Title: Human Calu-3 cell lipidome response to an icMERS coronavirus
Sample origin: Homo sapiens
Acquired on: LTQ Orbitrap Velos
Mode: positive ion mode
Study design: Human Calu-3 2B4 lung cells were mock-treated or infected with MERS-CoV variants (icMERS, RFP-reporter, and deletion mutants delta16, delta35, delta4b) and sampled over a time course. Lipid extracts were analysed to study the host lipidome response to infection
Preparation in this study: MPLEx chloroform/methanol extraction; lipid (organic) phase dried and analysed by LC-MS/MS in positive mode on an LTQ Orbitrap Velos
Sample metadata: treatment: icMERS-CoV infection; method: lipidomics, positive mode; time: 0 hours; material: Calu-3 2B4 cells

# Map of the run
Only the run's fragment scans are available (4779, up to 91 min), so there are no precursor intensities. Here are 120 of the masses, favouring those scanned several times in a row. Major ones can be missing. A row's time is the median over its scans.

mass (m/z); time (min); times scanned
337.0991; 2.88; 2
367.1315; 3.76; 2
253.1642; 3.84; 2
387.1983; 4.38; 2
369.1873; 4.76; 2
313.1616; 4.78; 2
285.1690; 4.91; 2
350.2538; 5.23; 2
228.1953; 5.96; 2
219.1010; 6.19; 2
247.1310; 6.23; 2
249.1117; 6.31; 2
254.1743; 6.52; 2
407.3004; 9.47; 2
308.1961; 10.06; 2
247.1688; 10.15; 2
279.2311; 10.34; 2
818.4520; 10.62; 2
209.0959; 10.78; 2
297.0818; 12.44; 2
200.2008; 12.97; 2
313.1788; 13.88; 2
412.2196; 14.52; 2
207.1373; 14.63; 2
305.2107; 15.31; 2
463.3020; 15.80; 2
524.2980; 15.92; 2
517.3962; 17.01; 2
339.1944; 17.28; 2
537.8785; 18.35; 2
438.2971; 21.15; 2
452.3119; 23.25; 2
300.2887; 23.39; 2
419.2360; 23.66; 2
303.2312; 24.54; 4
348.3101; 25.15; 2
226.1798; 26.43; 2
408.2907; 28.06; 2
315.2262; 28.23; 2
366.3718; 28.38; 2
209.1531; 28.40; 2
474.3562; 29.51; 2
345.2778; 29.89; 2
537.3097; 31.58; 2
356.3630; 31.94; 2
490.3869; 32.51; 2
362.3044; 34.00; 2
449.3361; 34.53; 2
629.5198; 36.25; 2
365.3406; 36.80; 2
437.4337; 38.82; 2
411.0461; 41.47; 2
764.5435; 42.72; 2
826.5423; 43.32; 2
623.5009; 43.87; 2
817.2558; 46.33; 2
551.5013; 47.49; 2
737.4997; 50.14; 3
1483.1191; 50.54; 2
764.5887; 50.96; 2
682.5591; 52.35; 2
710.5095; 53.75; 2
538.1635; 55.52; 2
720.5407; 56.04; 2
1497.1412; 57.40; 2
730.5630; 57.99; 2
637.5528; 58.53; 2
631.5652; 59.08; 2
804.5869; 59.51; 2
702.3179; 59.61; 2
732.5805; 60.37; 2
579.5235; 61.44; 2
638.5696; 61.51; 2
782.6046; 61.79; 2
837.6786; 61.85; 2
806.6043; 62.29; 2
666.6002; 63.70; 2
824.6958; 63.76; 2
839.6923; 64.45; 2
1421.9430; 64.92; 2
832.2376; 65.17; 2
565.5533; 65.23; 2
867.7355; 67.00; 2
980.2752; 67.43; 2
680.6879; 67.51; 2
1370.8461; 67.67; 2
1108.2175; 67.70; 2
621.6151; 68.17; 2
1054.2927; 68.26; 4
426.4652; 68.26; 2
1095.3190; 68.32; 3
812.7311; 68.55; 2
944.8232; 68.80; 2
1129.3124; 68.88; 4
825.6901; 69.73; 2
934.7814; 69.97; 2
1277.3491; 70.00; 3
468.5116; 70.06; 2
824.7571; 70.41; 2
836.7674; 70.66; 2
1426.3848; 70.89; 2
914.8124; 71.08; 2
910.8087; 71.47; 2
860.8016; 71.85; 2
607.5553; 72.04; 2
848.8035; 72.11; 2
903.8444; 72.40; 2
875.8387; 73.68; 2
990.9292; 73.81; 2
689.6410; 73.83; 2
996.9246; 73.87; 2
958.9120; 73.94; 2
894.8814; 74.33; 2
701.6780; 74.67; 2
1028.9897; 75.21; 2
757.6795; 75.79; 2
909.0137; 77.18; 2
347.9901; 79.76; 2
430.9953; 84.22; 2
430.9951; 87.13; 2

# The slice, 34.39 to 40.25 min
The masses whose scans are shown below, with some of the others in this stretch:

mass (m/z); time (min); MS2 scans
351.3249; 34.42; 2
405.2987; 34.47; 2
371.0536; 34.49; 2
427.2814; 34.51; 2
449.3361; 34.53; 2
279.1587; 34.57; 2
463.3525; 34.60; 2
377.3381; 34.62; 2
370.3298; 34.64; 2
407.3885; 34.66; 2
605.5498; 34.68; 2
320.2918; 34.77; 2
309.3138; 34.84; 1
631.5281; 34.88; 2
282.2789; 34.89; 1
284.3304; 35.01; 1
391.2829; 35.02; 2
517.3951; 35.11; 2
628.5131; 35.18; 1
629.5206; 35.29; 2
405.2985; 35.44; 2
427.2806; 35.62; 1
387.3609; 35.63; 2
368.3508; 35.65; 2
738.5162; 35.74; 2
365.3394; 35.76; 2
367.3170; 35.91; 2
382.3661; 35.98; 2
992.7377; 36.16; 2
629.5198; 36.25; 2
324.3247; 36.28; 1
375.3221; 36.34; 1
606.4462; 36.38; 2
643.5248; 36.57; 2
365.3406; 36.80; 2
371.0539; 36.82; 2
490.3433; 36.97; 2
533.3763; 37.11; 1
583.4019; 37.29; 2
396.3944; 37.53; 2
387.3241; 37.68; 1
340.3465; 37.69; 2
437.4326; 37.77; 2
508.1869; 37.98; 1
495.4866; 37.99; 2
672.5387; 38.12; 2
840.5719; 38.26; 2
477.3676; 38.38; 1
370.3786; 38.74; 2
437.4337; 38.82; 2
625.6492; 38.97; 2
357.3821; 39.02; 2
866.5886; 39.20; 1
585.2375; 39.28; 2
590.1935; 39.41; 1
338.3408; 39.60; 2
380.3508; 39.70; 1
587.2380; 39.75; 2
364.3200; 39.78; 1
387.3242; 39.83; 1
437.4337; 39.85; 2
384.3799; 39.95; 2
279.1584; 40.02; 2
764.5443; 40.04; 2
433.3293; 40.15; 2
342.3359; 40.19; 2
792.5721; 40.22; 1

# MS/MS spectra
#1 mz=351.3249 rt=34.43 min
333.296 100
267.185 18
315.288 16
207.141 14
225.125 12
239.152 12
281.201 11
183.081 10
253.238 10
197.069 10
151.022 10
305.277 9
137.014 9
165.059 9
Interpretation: Ion formula C23H43O2+; adduct and structure open. A better scan would help confirm this. Some main peaks are unassigned, so the spectrum may be mixed.

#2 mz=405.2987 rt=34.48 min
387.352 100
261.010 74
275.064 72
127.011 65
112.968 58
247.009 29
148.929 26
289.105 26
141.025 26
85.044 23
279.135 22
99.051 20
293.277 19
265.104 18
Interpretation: Tentative composition C25H41O4+. A better scan would help confirm this. Some main peaks are unassigned, so the spectrum may be mixed.

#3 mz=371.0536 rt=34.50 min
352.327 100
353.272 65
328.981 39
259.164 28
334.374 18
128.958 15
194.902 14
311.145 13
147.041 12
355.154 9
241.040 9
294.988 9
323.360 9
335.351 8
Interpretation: Reads as metal adduct ion. A better scan would help confirm this. Confidence 0.73.

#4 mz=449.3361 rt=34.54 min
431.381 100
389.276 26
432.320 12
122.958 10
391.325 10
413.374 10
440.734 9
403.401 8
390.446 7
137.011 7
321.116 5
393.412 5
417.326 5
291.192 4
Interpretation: Tentative composition C26H45N2O4+. A better scan would help confirm this. Some main peaks are unassigned, so the spectrum may be mixed.

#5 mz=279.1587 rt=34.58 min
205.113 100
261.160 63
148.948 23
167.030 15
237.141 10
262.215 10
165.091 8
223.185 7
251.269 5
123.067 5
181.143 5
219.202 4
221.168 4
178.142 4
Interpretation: Ion formula C16H23O4+; adduct and structure open. A better scan would help confirm this. Some main peaks are unassigned, so the spectrum may be mixed.

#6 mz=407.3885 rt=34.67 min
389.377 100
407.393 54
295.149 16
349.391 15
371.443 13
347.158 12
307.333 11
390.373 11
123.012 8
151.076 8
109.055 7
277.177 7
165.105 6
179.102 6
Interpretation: Small ions: 151.076 C9H11O2+. Ranked ion formulas (unconfirmed): C27H51O2+ 0.57. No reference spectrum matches.

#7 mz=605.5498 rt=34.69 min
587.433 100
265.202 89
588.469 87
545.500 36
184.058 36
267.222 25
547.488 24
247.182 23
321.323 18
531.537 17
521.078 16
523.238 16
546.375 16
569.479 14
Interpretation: Ion formula C39H73O4+; adduct and structure open. A better scan would help confirm this.

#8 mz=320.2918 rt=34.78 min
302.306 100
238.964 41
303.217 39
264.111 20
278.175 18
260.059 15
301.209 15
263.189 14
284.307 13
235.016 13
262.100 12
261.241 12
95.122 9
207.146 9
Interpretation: Tentative composition C19H39NNaO+. Another ion of the same compound would help confirm this. Some main peaks are unassigned, so the spectrum may be mixed.

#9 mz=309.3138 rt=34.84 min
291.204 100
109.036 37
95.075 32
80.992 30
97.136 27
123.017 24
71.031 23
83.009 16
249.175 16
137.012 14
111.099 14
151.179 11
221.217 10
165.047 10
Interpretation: Ion formula C21H41O+; adduct and structure open. A better scan would help confirm this. Some main peaks are unassigned, so the spectrum may be mixed.

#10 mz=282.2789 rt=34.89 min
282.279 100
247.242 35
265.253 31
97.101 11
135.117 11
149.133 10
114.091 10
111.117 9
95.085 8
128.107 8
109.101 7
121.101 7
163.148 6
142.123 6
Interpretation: Tentatively the lipid FA 18:1 amide (C18H35NO, [M+H]+). Confidence 0.61.
Peaks:
95.085 C7H11+
97.101 C7H13+
109.101 C8H13+
111.117 C8H15+
114.091 C6H12NO+
121.101 C9H13+
128.107 C7H14NO+
135.117 C10H15+
142.123 C8H16NO+
149.133 C11H17+
247.242 C18H31+ (loss of H2O + NH3)
265.253 C18H33O+ (loss of NH3)
282.279 C18H36NO+ precursor

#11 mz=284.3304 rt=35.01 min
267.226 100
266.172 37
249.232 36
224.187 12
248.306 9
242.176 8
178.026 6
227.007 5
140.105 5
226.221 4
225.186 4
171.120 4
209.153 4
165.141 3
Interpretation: Tentative composition C19H42N+.

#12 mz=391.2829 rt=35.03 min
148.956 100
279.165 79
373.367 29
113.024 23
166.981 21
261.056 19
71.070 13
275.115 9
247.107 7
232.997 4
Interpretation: Tentative composition C24H39O4+. Some main peaks are unassigned, so the spectrum may be mixed.

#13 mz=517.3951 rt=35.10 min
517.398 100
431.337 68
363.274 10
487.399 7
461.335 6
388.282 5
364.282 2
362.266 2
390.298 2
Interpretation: Ranked ion formulas (unconfirmed): C26H53N4O6+ 0.21. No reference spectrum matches.

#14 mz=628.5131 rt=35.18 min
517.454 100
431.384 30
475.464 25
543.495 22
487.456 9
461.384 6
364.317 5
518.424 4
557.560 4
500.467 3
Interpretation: Reads as inorganic or metal-containing ion. A better scan would help confirm this. Confidence 0.78.

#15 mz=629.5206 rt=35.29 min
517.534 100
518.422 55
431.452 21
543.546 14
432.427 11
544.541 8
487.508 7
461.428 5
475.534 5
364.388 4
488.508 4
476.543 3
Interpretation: Reads as inorganic or metal-containing ion. Confidence 0.65.

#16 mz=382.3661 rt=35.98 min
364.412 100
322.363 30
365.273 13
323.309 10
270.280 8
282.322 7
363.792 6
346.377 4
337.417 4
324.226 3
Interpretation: Tentative composition C24H48NO2+. Some main peaks are unassigned, so the spectrum may be mixed.

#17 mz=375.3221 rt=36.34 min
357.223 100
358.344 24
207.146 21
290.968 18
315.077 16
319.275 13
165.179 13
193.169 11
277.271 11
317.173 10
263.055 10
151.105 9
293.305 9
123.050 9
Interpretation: Tentative composition C23H44NaO2+. Another ion of the same compound would help confirm this. Some main peaks are unassigned, so the spectrum may be mixed.

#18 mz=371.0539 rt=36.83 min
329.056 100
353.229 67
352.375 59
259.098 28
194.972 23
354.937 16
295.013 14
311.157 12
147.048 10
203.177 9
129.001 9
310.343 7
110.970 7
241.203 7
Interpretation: Reads as metal adduct ion. A better scan would help confirm this. Confidence 0.76.

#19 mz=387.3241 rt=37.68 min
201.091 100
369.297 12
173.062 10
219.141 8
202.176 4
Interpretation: Ranked ion formulas (unconfirmed): C26H43O2+ 0.41. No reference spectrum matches.

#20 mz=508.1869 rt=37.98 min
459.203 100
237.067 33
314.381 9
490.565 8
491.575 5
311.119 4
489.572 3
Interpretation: Ranked ion formulas (unconfirmed): C28H31NO6P+ 0.11. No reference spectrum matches.

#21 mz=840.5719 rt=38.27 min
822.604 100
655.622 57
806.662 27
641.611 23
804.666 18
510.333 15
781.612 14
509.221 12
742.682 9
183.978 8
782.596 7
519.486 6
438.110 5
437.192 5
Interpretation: Tentative composition C46H83NO10P+.

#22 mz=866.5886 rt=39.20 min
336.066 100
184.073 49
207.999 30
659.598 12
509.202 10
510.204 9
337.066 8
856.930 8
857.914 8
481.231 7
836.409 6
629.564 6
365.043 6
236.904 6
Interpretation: Tentative composition C48H85NO10P+.

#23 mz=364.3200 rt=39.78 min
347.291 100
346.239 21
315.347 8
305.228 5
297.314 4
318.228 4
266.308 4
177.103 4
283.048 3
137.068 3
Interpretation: Tentative composition C23H42NO2+.

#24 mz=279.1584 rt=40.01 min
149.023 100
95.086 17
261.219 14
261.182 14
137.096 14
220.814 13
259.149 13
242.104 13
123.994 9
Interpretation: C16H23O4+; most likely C16H22O4 as [M+H]+. No structure assigned. A better scan would help confirm this. Confidence 0.93.
Peaks:
95.086 C7H11+
137.096 C9H13O+
149.023 C8H5O3+

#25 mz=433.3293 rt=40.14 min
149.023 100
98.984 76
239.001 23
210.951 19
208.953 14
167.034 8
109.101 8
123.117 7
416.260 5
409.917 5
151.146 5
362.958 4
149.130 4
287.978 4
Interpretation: Tentative composition C27H45O4+.

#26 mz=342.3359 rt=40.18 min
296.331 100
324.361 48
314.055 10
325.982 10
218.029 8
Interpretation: Tentatively 2-(octadecylamino)propanoic acid, CCCCCCCCCCCCCCCCCCNC(C)C(=O)O or a related isomer (C21H43NO2, [M+H]+). Confidence 0.53.
Peaks:
296.331 C20H42N+ (loss of CH2O2)
Candidates for C21H43NO2 [M+H]+, with the chance of each:
2-(octadecylamino)propanoic acid, CCCCCCCCCCCCCCCCCCNC(C)C(=O)O 0.12
2-(hexadecylamino)pentanoic acid, CCCCCCCCCCCCCCCCNC(CCC)C(=O)O 0.07
2-(hexadecylamino)-3-methylbutanoic acid, CCCCCCCCCCCCCCCCNC(C(=O)O)C(C)C 0.05
not listed 0.76

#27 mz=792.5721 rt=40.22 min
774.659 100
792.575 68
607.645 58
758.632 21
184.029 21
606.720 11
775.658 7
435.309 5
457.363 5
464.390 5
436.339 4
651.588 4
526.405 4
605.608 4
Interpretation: Tentative composition C42H83NO10P+. Some main peaks are unassigned, so the spectrum may be mixed.

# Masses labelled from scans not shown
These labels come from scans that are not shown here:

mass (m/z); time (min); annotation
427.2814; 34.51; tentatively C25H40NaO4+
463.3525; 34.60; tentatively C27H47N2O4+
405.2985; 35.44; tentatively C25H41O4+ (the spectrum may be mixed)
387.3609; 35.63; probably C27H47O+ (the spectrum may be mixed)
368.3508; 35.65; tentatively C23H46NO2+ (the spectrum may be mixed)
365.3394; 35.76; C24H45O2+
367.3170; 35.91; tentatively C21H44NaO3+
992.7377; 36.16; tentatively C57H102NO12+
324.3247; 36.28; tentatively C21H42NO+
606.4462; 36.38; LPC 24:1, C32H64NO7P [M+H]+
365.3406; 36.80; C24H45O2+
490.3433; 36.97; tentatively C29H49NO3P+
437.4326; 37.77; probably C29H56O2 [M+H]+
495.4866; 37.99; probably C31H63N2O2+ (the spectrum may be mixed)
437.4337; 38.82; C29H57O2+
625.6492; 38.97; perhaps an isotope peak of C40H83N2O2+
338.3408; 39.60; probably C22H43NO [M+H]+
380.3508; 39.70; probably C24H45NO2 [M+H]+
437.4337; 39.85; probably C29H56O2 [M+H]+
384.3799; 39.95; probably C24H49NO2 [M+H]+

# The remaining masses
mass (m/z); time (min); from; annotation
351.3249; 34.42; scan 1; probably C23H43O2+ (the spectrum may be mixed)
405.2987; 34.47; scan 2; tentatively C25H41O4+ (the spectrum may be mixed)
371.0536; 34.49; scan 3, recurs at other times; probably a metal adduct ion (perhaps background, or a peak's tail)
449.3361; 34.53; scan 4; tentatively C26H45N2O4+ (the spectrum may be mixed)
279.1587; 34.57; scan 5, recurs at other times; probably C16H23O4+ (the spectrum may be mixed) (perhaps background, or a peak's tail)
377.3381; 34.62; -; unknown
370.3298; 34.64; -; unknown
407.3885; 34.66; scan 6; unknown
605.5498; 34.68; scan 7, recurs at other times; probably C39H73O4+ (perhaps background, or a peak's tail)
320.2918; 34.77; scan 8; tentatively C19H39NNaO+ (the spectrum may be mixed)
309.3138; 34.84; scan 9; probably C21H41O+ (the spectrum may be mixed)
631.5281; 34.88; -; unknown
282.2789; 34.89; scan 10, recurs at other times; tentatively FA 18:1 amide, C18H35NO [M+H]+, usually a lab contaminant (perhaps background, or a peak's tail)
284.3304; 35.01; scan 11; tentatively C19H42N+
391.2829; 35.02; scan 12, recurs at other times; tentatively C24H39O4+ (the spectrum may be mixed) (perhaps background, or a peak's tail)
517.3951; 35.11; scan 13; unknown
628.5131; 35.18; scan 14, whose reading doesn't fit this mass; unknown
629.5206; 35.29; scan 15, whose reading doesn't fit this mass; unknown
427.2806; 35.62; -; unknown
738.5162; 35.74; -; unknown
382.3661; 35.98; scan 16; tentatively C24H48NO2+ (the spectrum may be mixed)
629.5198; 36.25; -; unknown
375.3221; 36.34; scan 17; tentatively C23H44NaO2+ (the spectrum may be mixed)
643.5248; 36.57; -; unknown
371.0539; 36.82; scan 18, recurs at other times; probably a metal adduct ion (perhaps background, or a peak's tail)
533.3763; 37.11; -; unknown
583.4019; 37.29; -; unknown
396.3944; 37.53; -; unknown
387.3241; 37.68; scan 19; unknown
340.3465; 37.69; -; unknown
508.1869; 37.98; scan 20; unknown
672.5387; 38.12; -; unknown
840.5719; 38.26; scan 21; tentatively C46H83NO10P+
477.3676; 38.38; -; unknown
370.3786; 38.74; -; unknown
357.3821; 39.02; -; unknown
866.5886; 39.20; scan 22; tentatively C48H85NO10P+
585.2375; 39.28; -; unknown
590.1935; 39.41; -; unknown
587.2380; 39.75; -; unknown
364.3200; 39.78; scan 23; tentatively C23H42NO2+
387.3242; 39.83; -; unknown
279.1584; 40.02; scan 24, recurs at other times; probably C16H22O4 [M+H]+ (perhaps background, or a peak's tail)
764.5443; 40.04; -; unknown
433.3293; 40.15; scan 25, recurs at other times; tentatively C27H45O4+ (perhaps background, or a peak's tail)
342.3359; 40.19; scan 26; tentatively 2-(octadecylamino)propanoic acid or an isomer, C21H43NO2 [M+H]+
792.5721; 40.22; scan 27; tentatively C42H83NO10P+ (the spectrum may be mixed)